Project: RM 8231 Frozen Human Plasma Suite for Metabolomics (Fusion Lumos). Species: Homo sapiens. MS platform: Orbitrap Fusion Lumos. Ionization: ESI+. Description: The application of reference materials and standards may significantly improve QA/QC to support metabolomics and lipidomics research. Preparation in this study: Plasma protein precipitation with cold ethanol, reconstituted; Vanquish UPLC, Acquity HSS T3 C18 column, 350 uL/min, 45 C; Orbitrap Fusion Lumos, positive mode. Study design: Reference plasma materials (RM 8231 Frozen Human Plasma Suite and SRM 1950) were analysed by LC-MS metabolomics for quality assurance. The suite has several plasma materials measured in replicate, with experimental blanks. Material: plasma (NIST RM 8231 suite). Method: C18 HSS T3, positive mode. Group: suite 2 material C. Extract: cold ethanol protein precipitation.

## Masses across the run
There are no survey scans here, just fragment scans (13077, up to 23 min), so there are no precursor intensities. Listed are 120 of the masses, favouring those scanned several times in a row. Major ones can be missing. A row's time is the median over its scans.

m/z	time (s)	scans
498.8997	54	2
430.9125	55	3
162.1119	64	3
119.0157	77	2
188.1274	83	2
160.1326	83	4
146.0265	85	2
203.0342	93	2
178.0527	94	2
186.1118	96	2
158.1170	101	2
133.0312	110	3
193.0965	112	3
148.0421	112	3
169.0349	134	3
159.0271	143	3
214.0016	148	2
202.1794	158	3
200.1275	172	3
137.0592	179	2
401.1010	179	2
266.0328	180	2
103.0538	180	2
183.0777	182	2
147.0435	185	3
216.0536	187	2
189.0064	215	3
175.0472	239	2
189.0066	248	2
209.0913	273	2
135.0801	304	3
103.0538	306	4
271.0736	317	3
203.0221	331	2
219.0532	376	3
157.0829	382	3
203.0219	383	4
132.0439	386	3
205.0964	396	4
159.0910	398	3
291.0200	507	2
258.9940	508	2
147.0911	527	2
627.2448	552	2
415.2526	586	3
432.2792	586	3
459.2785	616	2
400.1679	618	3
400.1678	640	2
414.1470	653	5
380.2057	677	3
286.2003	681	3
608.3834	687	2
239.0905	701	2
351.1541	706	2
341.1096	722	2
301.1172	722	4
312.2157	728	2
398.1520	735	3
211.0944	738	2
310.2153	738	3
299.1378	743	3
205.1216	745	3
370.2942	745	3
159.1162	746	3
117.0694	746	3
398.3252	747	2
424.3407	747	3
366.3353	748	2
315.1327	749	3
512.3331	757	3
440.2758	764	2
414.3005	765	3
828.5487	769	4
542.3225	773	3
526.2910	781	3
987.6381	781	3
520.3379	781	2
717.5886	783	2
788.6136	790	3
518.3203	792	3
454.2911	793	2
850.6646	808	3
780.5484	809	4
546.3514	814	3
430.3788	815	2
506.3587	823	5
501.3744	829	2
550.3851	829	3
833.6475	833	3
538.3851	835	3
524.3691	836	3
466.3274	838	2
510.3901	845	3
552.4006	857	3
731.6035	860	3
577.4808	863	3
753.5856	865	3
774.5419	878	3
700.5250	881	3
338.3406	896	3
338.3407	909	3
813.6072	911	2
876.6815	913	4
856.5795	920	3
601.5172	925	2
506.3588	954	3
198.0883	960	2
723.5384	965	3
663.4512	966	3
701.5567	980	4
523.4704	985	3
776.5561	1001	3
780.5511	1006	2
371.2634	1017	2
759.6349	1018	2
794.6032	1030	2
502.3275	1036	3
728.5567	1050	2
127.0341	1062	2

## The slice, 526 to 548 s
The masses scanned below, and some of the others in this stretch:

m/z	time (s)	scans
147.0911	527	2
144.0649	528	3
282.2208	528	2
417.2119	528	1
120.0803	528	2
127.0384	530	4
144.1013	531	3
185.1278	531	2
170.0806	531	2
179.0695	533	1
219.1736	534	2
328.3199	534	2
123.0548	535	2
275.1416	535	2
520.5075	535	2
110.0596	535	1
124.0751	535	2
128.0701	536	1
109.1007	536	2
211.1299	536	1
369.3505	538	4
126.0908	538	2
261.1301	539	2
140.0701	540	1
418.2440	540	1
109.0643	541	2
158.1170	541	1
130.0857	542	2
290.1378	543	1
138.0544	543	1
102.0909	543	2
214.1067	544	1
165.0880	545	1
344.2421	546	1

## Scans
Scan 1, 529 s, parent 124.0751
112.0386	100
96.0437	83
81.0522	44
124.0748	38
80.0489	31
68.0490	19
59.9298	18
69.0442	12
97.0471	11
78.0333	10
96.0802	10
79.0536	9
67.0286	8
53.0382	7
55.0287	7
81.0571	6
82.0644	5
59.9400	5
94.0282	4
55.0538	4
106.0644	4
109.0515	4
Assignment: Likely formula C7H9NO ([M+H]+, ion C7H10NO+).

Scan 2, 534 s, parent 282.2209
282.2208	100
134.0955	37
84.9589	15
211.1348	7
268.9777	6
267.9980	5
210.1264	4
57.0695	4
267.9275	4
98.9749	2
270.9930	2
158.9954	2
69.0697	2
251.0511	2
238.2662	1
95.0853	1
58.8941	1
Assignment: The ion is C20H28N+. (p = 0.98). Likely class: Benzene and substituted derivatives.
Peaks: 57.0695 C4H9+ | 69.0697 C5H9+ | 134.0955 C9H12N+ | 210.1264 C15H16N+ (loss of C5H12) | 211.1348 C15H17N+• | 282.2208 precursor
Structure candidates for C20H27N [M+H]+, most likely first: N-phenyl-4-(2,4,4-trimethylpentan-2-yl)aniline, CC(C)(C)CC(C)(C)c1ccc(Nc2ccccc2)cc1 0.14 | DBDPA, CC(C)(C)c1ccc(Nc2ccc(C(C)(C)C)cc2)cc1 0.04 | other 0.82

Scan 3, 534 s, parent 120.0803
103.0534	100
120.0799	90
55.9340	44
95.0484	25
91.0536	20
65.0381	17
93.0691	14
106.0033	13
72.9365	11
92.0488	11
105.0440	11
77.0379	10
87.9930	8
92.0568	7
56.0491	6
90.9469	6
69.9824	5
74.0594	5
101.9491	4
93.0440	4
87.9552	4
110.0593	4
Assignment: The ion is C8H10N+. (p = 0.99).
Peaks: 56.0491 C3H6N+ (loss of C5H4) | 65.0381 C5H5+ (loss of C3H5N) | 77.0379 C6H5+ (loss of C2H5N) | 91.0536 C7H7+ (loss of CH3N) | 92.0488 C6H6N+ (loss of C2H4) | 93.0691 C7H9+ (loss of HCN) | 103.0534 C8H7+ (loss of NH3) | 120.0799 precursor

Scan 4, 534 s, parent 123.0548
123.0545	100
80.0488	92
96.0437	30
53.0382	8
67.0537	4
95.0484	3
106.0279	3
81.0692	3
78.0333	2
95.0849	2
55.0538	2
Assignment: [M+H]+ of Nicotinamide (C6H6N2O); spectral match. NC(=O)c1cccnc1.
Peaks: 53.0382 C4H5+ (loss of C2H2N2O) | 78.0333 C5H4N+ (loss of CH3NO) | 80.0488 C5H6N+ (loss of HNCO) | 96.0437 C5H6NO+ (loss of HCN) | 106.0279 C6H4NO+ (loss of NH3) | 123.0545 precursor

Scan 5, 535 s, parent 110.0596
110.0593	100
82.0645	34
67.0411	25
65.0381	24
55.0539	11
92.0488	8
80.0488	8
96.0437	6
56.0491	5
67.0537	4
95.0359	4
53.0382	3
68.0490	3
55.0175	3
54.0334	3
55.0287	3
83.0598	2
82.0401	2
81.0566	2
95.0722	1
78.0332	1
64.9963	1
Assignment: The ion is C6H8NO+. (p = 1.00).
Peaks: 53.0382 C4H5+ (loss of C2H3NO) | 54.0334 C3H4N+ (loss of C3H4O) | 55.0175 C3H3O+ (loss of C3H5N) | 55.0539 C4H7+ (loss of C2HNO) | 56.0491 C3H6N+ (loss of C3H2O) | 65.0381 C5H5+ (loss of CH3NO) | 67.0537 C5H7+ (loss of HNCO) | 68.0490 C4H6N+ (loss of C2H2O) | 78.0332 C5H4N+ (loss of CH4O) | 80.0488 C5H6N+ (loss of CH2O) | 82.0645 C5H8N+ (loss of CO) | 92.0488 C6H6N+ (loss of H2O) | 95.0359 C5H5NO+• | 96.0437 C5H6NO+ (loss of CH2) | 110.0593 precursor

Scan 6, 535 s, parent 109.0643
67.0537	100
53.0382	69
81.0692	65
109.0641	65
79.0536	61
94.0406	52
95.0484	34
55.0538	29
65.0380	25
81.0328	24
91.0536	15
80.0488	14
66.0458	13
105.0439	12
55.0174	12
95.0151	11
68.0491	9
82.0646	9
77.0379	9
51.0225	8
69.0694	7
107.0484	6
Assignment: The ion is C7H9O+. (p = 1.00).
Peaks: 51.0225 C4H3+ (loss of C3H6O) | 53.0382 C4H5+ (loss of C3H4O) | 55.0174 C3H3O+ (loss of C4H6) | 55.0538 C4H7+ (loss of C3H2O) | 65.0380 C5H5+ (loss of C2H4O) | 67.0537 C5H7+ (loss of C2H2O) | 77.0379 C6H5+ (loss of CH4O) | 79.0536 C6H7+ (loss of CH2O) | 81.0328 C5H5O+ (loss of C2H4) | 81.0692 C6H9+ (loss of CO) | 91.0536 C7H7+ (loss of H2O) | 94.0406 C6H6O+• | 95.0484 C6H7O+ (loss of CH2) | 109.0641 precursor

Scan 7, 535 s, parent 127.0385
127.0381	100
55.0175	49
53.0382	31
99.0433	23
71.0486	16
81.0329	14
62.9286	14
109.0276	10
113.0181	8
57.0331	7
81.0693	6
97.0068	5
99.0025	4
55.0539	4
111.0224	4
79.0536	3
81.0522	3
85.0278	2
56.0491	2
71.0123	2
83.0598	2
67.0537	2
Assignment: The ion is C6H7O3+. (p = 0.99).
Peaks: 53.0382 C4H5+ (loss of C2H2O3) | 55.0175 C3H3O+ (loss of C3H4O2) | 55.0539 C4H7+ (loss of C2O3) | 57.0331 C3H5O+ (loss of C3H2O2) | 71.0486 C4H7O+ (loss of C2O2) | 81.0329 C5H5O+ (loss of CH2O2) | 99.0433 C5H7O2+ (loss of CO) | 109.0276 C6H5O2+ (loss of H2O) | 127.0381 precursor

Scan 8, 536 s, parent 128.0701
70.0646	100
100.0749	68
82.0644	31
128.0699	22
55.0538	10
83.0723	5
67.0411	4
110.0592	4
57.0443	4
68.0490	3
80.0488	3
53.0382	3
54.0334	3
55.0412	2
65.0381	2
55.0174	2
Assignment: The ion is C6H10NO2+. (p = 0.99).
Peaks: 55.0538 C4H7+ (loss of C2H3NO2) | 70.0646 C4H8N+ (loss of C2H2O2) | 82.0644 C5H8N+ (loss of CH2O2) | 100.0749 C5H10NO+ (loss of CO) | 128.0699 precursor

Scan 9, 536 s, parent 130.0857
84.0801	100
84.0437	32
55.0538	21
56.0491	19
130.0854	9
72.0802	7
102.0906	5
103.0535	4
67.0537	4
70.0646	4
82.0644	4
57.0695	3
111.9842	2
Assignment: The ion is C6H12NO2+. (p = 1.00).
Peaks: 55.0538 C4H7+ (loss of C2H5NO2) | 56.0491 C3H6N+ (loss of C3H6O2) | 67.0537 C5H7+ (loss of CH5NO2) | 70.0646 C4H8N+ (loss of C2H4O2) | 72.0802 C4H10N+ (loss of C2H2O2) | 84.0437 C4H6NO+ (loss of C2H6O) | 84.0801 C5H10N+ (loss of CH2O2) | 102.0906 C5H12NO+ (loss of CO) | 130.0854 precursor

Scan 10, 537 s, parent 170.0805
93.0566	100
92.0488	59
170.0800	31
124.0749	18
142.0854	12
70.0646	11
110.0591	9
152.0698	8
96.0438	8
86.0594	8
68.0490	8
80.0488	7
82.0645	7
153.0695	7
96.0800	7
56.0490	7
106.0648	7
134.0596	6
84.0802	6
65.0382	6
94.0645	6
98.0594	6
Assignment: Likely formula C8H11NO3 ([M+H]+, ion C8H12NO3+). (p = 0.71).
Peaks: 56.0490 C3H6N+ | 65.0382 C5H5+ | 68.0490 C4H6N+ | 70.0646 C4H8N+ | 80.0488 C5H6N+ (loss of C3H6O3) | 82.0645 C5H8N+ (loss of C3H4O3) | 84.0802 C5H10N+ (loss of C3H2O3) | 86.0594 C4H8NO+ (loss of C4H4O2) | 92.0488 C6H6N+ (loss of C2H6O3) | 93.0566 C6H7N+• | 94.0645 C6H8N+ (loss of C2H4O3) | 96.0438 C5H6NO+ (loss of C3H6O2) | 96.0800 C6H10N+ (loss of C2H2O3) | 98.0594 C5H8NO+ (loss of C3H4O2) | 106.0648 C7H8N+ (loss of CH2O2 + H2O) | 110.0591 C6H8NO+ (loss of C2H4O2) | 124.0749 C7H10NO+ (loss of CH2O2) | 134.0596 C8H8NO+ (loss of 2 H2O) | 142.0854 C7H12NO2+ (loss of CO) | 152.0698 C8H10NO2+ (loss of H2O) | 170.0800 precursor
Structure candidates for C8H11NO3 [M+H]+, most likely first: pyridoxine, Cc1ncc(CO)c(CO)c1O 0.12 | 2-hydroxy-1-[1-(2-hydroxyethyl)pyrrol-2-yl]ethanone, O=C(CO)c1cccn1CCO 0.06 | 7-(hydroxymethyl)-2,3-dihydro-1H-pyrrolizine-1,2-diol, OCc1ccn2c1C(O)C(O)C2 0.04 | other 0.78

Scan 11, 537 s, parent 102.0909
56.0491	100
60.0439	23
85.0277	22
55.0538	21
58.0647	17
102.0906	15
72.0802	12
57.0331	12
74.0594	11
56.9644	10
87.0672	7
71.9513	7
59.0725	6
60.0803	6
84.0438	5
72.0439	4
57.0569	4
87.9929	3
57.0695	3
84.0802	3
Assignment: The ion is C5H12NO+. Possibly formed in the source. (p = 1.00).
Peaks: 55.0538 C4H7+ (loss of CH5NO) | 56.0491 C3H6N+ (loss of C2H6O) | 57.0331 C3H5O+ (loss of C2H7N) | 58.0647 C3H8N+ (loss of C2H4O) | 60.0439 C2H6NO+ (loss of C3H6) | 60.0803 C3H10N+ (loss of C2H2O) | 72.0802 C4H10N+ (loss of CH2O) | 74.0594 C3H8NO+ (loss of C2H4) | 102.0906 precursor

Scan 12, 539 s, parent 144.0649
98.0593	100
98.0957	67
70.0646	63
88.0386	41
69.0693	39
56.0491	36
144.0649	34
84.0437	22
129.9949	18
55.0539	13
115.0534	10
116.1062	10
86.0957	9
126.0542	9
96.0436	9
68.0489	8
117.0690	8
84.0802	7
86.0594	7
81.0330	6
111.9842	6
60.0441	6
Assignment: The ion is C6H10NO3+. (p = 0.95).
Peaks: 55.0539 C4H7+ (loss of C2H3NO3) | 56.0491 C3H6N+ (loss of C3H4O3) | 60.0441 C2H6NO+ (loss of C4H4O2) | 68.0489 C4H6N+ (loss of C2H4O3) | 69.0693 C5H9+ (loss of CHNO3) | 70.0646 C4H8N+ (loss of C2H2O3) | 81.0330 C5H5O+ (loss of CH5NO2) | 84.0437 C4H6NO+ (loss of C2H4O2) | 86.0594 C4H8NO+ (loss of C2H2O2) | 88.0386 C3H6NO2+ (loss of C3H4O) | 96.0436 C5H6NO+ (loss of CH4O2) | 98.0593 C5H8NO+ (loss of CH2O2) | 126.0542 C6H8NO2+ (loss of H2O) | 144.0649 precursor

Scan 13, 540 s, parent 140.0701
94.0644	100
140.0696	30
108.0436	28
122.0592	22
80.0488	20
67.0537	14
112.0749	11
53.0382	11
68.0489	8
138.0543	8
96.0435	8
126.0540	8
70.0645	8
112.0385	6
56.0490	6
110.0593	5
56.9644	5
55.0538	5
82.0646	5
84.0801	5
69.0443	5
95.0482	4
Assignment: The ion is C7H10NO2+. (p = 1.00).
Peaks: 53.0382 C4H5+ (loss of C3H5NO2) | 55.0538 C4H7+ (loss of C3H3NO2) | 56.0490 C3H6N+ (loss of C4H4O2) | 67.0537 C5H7+ (loss of C2H3NO2) | 68.0489 C4H6N+ (loss of C3H4O2) | 70.0645 C4H8N+ (loss of C3H2O2) | 80.0488 C5H6N+ (loss of C2H4O2) | 82.0646 C5H8N+ (loss of C2H2O2) | 84.0801 C5H10N+ (loss of C2O2) | 94.0644 C6H8N+ (loss of CH2O2) | 95.0482 C6H7O+ (loss of CH3NO) | 96.0435 C5H6NO+ (loss of C2H4O) | 108.0436 C6H6NO+ (loss of CH4O) | 110.0593 C6H8NO+ (loss of CH2O) | 112.0385 C5H6NO2+ (loss of C2H4) | 112.0749 C6H10NO+ (loss of CO) | 122.0592 C7H8NO+ (loss of H2O) | 126.0540 C6H8NO2+ (loss of CH2) | 140.0696 precursor
Structure candidates, most likely first: deferiprone, Cc1c(O)c(=O)ccn1C as [M+H]+ 0.07 | 5-(hydroxymethyl)-1-methylpyrrole-2-carbaldehyde, Cn1c(C=O)ccc1CO as [M+H]+ 0.06 | 1,4-dimethylpyridin-1-ium-2,3-diol, Cc1cc[n+](C)c(O)c1O as [M+H]+ 0.03 | other 0.84

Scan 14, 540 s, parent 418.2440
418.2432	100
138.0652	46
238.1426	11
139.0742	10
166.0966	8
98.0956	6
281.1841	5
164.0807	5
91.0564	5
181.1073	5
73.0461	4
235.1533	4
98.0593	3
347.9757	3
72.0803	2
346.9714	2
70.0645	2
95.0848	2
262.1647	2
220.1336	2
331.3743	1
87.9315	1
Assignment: Tentatively O=C1CC2(CCCC2)C(O)C(=O)N1CCCCN1CCN(c2ncc(O)cn2)CC1 or a related isomer (C21H31N5O4, [M+H]+). (p = 0.51). Likely class: Diazinanes.
Peaks: 70.0645 C4H8N+ | 72.0803 C4H10N+ | 95.0848 C7H11+ | 98.0593 C5H8NO+ | 98.0956 C6H12N+ | 138.0652 C6H8N3O+ | 139.0742 C8H11O2+ | 164.0807 C8H10N3O+ | 166.0966 C8H12N3O+ | 181.1073 C8H13N4O+ | 235.1533 C12H19N4O+ | 238.1426 C13H20NO3+ | 262.1647 C13H20N5O+ | 281.1841 C15H25N2O3+ | 418.2432 precursor
Structure candidates for C21H31N5O4 [M+H]+, most likely first: O=C1CC2(CCCC2)C(O)C(=O)N1CCCCN1CCN(c2ncc(O)cn2)CC1 0.28 | O=C1CC2(CCCC2)C(C(=O)NCCCCN2CCN(c3ncc(O)cn3)CC2)O1 (in silico) 0.07 | other 0.65

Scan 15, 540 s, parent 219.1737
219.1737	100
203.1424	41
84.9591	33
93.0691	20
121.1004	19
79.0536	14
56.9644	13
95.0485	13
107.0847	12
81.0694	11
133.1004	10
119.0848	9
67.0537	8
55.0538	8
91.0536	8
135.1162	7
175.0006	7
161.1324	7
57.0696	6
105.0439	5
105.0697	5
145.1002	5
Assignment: The ion is C15H23O+. (p = 1.00).
Peaks: 55.0538 C4H7+ | 57.0696 C4H9+ | 67.0537 C5H7+ | 79.0536 C6H7+ | 81.0694 C6H9+ | 91.0536 C7H7+ | 93.0691 C7H9+ | 95.0485 C6H7O+ | 105.0697 C8H9+ | 107.0847 C8H11+ | 119.0848 C9H11+ | 121.1004 C9H13+ (loss of C6H10O) | 133.1004 C10H13+ (loss of C5H10O) | 135.1162 C10H15+ (loss of C5H8O) | 145.1002 C11H13+ (loss of C4H10O) | 203.1424 C14H19O+ (loss of CH4) | 219.1737 precursor
Structure candidates for C15H24O2 [M+H-H2O]+, most likely first: 3,5-Di-tert-butyl-4-hydroxybenzyl alcohol, CC(C)(C)c1cc(CO)cc(C(C)(C)C)c1O 0.28 | other 0.72

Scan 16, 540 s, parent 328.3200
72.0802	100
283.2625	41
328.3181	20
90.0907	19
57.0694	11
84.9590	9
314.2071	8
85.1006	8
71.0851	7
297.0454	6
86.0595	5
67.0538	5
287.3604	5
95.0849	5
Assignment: Likely formula C20H41NO2 ([M+H]+, ion C20H42NO2+). (p = 0.94). Likely class: Fatty Acyls.
Peaks: 57.0694 C4H9+ | 67.0538 C5H7+ | 71.0851 C5H11+ | 72.0802 C4H10N+ | 85.1006 C6H13+ | 86.0595 C4H8NO+ | 90.0907 C4H12NO+ | 95.0849 C7H11+ | 328.3181 precursor
Structure candidates for C20H41NO2 [M+H]+, most likely first: 2-(dimethylamino)ethyl hexadecanoate, CCCCCCCCCCCCCCCC(=O)OCCN(C)C 0.16 | 1-(dimethylamino)ethyl hexadecanoate, CCCCCCCCCCCCCCCC(=O)OC(C)N(C)C 0.09 | other 0.75

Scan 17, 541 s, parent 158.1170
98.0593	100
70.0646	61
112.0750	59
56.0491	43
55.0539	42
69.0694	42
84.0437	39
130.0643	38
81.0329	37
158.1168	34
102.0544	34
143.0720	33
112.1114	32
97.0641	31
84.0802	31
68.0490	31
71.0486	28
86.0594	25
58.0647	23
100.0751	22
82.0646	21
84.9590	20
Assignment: Likely formula C8H15NO2 ([M+H]+, ion C8H16NO2+). (p = 0.78).
Peaks: 55.0539 C4H7+ | 56.0491 C3H6N+ | 58.0647 C3H8N+ | 68.0490 C4H6N+ (loss of C4H10O2) | 69.0694 C5H9+ (loss of C3H7NO2) | 70.0646 C4H8N+ (loss of C4H8O2) | 71.0486 C4H7O+ (loss of C4H9NO) | 81.0329 C5H5O+ | 82.0646 C5H8N+ (loss of C3H8O2) | 84.0437 C4H6NO+ (loss of C4H10O) | 84.0802 C5H10N+ (loss of C3H6O2) | 86.0594 C4H8NO+ (loss of C4H8O) | 97.0641 C6H9O+ (loss of C2H7NO) | 98.0593 C5H8NO+ (loss of C3H8O) | 100.0751 C5H10NO+ (loss of C3H6O) | 102.0544 C4H8NO2+ (loss of C4H8) | 112.0750 C6H10NO+ (loss of C2H6O) | 112.1114 C7H14N+ (loss of CH2O2) | 158.1168 precursor

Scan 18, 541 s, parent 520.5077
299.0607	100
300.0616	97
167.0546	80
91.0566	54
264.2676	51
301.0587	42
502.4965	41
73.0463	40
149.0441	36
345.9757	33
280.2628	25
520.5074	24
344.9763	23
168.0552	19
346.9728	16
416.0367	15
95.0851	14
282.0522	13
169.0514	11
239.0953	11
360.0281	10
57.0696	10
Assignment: ceramide; Cer 18:1;O2/16:0; C34H67NO3; [M+H-H2O]+.
Peaks: 57.0696 C4H9+ | 95.0851 C7H11+ | 264.2676 C18H34N+ | 520.5074 precursor

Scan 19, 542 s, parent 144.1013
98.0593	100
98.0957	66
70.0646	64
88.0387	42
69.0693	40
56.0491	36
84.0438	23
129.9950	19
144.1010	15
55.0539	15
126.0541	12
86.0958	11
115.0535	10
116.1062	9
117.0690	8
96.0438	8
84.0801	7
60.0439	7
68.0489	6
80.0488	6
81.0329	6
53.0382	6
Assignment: The ion is C7H14NO2+. (p = 0.99).
Peaks: 53.0382 C4H5+ (loss of C3H9NO2) | 55.0539 C4H7+ (loss of C3H7NO2) | 56.0491 C3H6N+ (loss of C4H8O2) | 60.0439 C2H6NO+ (loss of C5H8O) | 68.0489 C4H6N+ (loss of C3H8O2) | 69.0693 C5H9+ (loss of C2H5NO2) | 70.0646 C4H8N+ (loss of C3H6O2) | 80.0488 C5H6N+ | 81.0329 C5H5O+ | 84.0438 C4H6NO+ (loss of C3H8O) | 84.0801 C5H10N+ (loss of C2H4O2) | 86.0958 C5H12N+ (loss of C2H2O2) | 88.0387 C3H6NO2+ (loss of C4H8) | 96.0438 C5H6NO+ | 98.0593 C5H8NO+ (loss of C2H6O) | 98.0957 C6H12N+ (loss of CH2O2) | 116.1062 C6H14NO+ (loss of CO) | 144.1010 precursor

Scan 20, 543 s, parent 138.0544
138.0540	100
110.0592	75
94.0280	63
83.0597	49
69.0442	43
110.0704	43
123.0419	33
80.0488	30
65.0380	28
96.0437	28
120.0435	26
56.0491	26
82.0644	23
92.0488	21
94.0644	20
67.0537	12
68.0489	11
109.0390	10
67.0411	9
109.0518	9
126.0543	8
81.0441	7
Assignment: The ion is C7H8NO2+. (p = 0.99).
Peaks: 56.0491 C3H6N+ (loss of C4H2O2) | 65.0380 C5H5+ (loss of C2H3NO2) | 67.0537 C5H7+ (loss of C2HNO2) | 68.0489 C4H6N+ (loss of C3H2O2) | 80.0488 C5H6N+ (loss of C2H2O2) | 82.0644 C5H8N+ (loss of C2O2) | 92.0488 C6H6N+ (loss of CH2O2) | 94.0280 C5H4NO+ (loss of C2H4O) | 94.0644 C6H8N+ (loss of CO2) | 96.0437 C5H6NO+ (loss of C2H2O) | 109.0518 C6H7NO+• | 110.0592 C6H8NO+ (loss of CO) | 120.0435 C7H6NO+ (loss of H2O) | 138.0540 precursor

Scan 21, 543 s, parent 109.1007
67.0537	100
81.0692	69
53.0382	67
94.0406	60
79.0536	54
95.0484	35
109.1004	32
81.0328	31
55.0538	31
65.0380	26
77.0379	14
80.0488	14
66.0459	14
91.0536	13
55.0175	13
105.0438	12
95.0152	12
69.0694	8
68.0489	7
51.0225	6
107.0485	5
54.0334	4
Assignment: The ion is C8H13+. (p = 0.99).
Peaks: 51.0225 C4H3+ (loss of C4H10) | 53.0382 C4H5+ (loss of C4H8) | 55.0538 C4H7+ (loss of C4H6) | 65.0380 C5H5+ (loss of C3H8) | 67.0537 C5H7+ (loss of C3H6) | 69.0694 C5H9+ (loss of C3H4) | 79.0536 C6H7+ (loss of C2H6) | 81.0692 C6H9+ (loss of C2H4) | 109.1004 precursor

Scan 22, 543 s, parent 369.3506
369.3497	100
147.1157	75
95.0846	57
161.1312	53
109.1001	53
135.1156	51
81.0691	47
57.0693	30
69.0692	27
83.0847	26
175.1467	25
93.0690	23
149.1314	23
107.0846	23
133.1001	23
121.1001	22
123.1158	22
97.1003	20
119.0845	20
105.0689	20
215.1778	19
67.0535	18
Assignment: The ion is C27H45+. (p = 1.00). Likely class: Steroids and steroid derivatives.
Peaks: 57.0693 C4H9+ | 67.0535 C5H7+ | 69.0692 C5H9+ | 81.0691 C6H9+ | 83.0847 C6H11+ | 93.0690 C7H9+ | 95.0846 C7H11+ | 97.1003 C7H13+ | 105.0689 C8H9+ | 107.0846 C8H11+ | 109.1001 C8H13+ | 119.0845 C9H11+ | 121.1001 C9H13+ | 123.1158 C9H15+ | 133.1001 C10H13+ | 135.1156 C10H15+ | 147.1157 C11H15+ | 149.1314 C11H17+ | 161.1312 C12H17+ | 175.1467 C13H19+ | 215.1778 C16H23+ | 369.3497 precursor

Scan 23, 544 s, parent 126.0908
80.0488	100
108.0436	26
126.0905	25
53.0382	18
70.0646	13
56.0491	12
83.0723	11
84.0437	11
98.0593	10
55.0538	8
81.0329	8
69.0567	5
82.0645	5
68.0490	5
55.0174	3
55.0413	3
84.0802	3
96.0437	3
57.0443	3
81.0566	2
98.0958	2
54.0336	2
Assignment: The ion is C7H12NO+. (p = 0.99).
Peaks: 53.0382 C4H5+ (loss of C3H7NO) | 55.0538 C4H7+ (loss of C3H5NO) | 56.0491 C3H6N+ (loss of C4H6O) | 68.0490 C4H6N+ (loss of C3H6O) | 70.0646 C4H8N+ (loss of C3H4O) | 80.0488 C5H6N+ (loss of C2H6O) | 81.0329 C5H5O+ (loss of C2H7N) | 82.0645 C5H8N+ (loss of C2H4O) | 84.0437 C4H6NO+ (loss of C3H6) | 98.0593 C5H8NO+ (loss of C2H4) | 126.0905 precursor

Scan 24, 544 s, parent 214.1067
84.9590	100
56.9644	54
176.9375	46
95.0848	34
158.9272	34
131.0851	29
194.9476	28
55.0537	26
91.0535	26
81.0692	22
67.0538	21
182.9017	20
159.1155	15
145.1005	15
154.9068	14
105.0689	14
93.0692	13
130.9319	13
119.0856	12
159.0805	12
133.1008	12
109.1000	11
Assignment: Best ion formula, uncertain: C10H16NO4+. The call may need more than this one scan. Much of the strong signal is not assigned to this ion.

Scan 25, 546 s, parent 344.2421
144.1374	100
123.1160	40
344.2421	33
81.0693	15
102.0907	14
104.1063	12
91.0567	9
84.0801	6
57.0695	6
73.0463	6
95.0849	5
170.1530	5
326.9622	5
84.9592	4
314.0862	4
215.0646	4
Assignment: Best ion formula, uncertain: C18H34NO5+. (p = 0.59).
Peaks: 57.0695 C4H9+ | 81.0693 C6H9+ | 84.0801 C5H10N+ | 95.0849 C7H11+ | 102.0907 C5H12NO+ | 104.1063 C5H14NO+ | 123.1160 C9H15+ | 144.1374 C8H18NO+ | 170.1530 C10H20NO+ | 344.2421 precursor

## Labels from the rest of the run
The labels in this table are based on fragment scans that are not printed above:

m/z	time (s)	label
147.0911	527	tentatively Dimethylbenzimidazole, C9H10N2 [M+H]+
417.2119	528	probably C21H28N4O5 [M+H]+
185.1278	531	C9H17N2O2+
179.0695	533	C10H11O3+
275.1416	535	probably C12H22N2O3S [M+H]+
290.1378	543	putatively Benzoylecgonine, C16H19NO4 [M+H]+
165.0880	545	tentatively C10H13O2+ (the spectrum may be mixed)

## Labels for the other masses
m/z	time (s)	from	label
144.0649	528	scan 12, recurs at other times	C6H10NO3+ (perhaps background, or a peak's tail)
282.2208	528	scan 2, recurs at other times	C20H28N+ (perhaps background, or a peak's tail)
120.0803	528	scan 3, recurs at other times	C8H10N+ (perhaps background, or a peak's tail)
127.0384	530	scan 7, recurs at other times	C6H7O3+ (perhaps background, or a peak's tail)
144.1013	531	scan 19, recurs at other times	C7H14NO2+ (perhaps background, or a peak's tail)
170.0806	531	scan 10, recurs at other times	probably C8H11NO3 [M+H]+ (perhaps background, or a peak's tail)
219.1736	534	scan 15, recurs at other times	C15H23O+ (perhaps background, or a peak's tail)
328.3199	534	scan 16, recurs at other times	probably C20H41NO2 [M+H]+ (perhaps background, or a peak's tail)
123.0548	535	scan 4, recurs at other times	putatively Nicotinamide, C6H6N2O [M+H]+ (perhaps background, or a peak's tail)
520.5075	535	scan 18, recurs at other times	Cer 18:1;O2/16:0, C34H67NO3 [M+H-H2O]+ (perhaps background, or a peak's tail)
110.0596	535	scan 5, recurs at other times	C6H8NO+ (perhaps background, or a peak's tail)
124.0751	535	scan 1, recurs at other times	probably C7H9NO [M+H]+ (perhaps background, or a peak's tail)
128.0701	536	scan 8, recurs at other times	C6H10NO2+ (perhaps background, or a peak's tail)
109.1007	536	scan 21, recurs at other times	C8H13+ (perhaps background, or a peak's tail)
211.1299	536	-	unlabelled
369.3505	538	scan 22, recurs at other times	C27H45+ (perhaps background, or a peak's tail)
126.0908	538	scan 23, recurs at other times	C7H12NO+ (perhaps background, or a peak's tail)
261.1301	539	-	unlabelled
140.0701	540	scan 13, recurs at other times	C7H10NO2+ (perhaps background, or a peak's tail)
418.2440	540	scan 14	tentatively O=C1CC2(CCCC2)C(O)C(=O)N1CCCCN1CCN(c2ncc(O)cn2)CC1 or an isomer, C21H31N5O4 [M+H]+
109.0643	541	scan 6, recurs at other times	C7H9O+ (perhaps background, or a peak's tail)
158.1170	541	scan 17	probably C8H15NO2 [M+H]+
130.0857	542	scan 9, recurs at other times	C6H12NO2+ (perhaps background, or a peak's tail)
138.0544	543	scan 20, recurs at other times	C7H8NO2+ (perhaps background, or a peak's tail)
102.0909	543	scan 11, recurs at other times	C5H12NO+ (perhaps background, or a peak's tail)
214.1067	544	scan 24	tentatively C10H16NO4+ (the spectrum may be mixed)
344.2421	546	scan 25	tentatively C18H34NO5+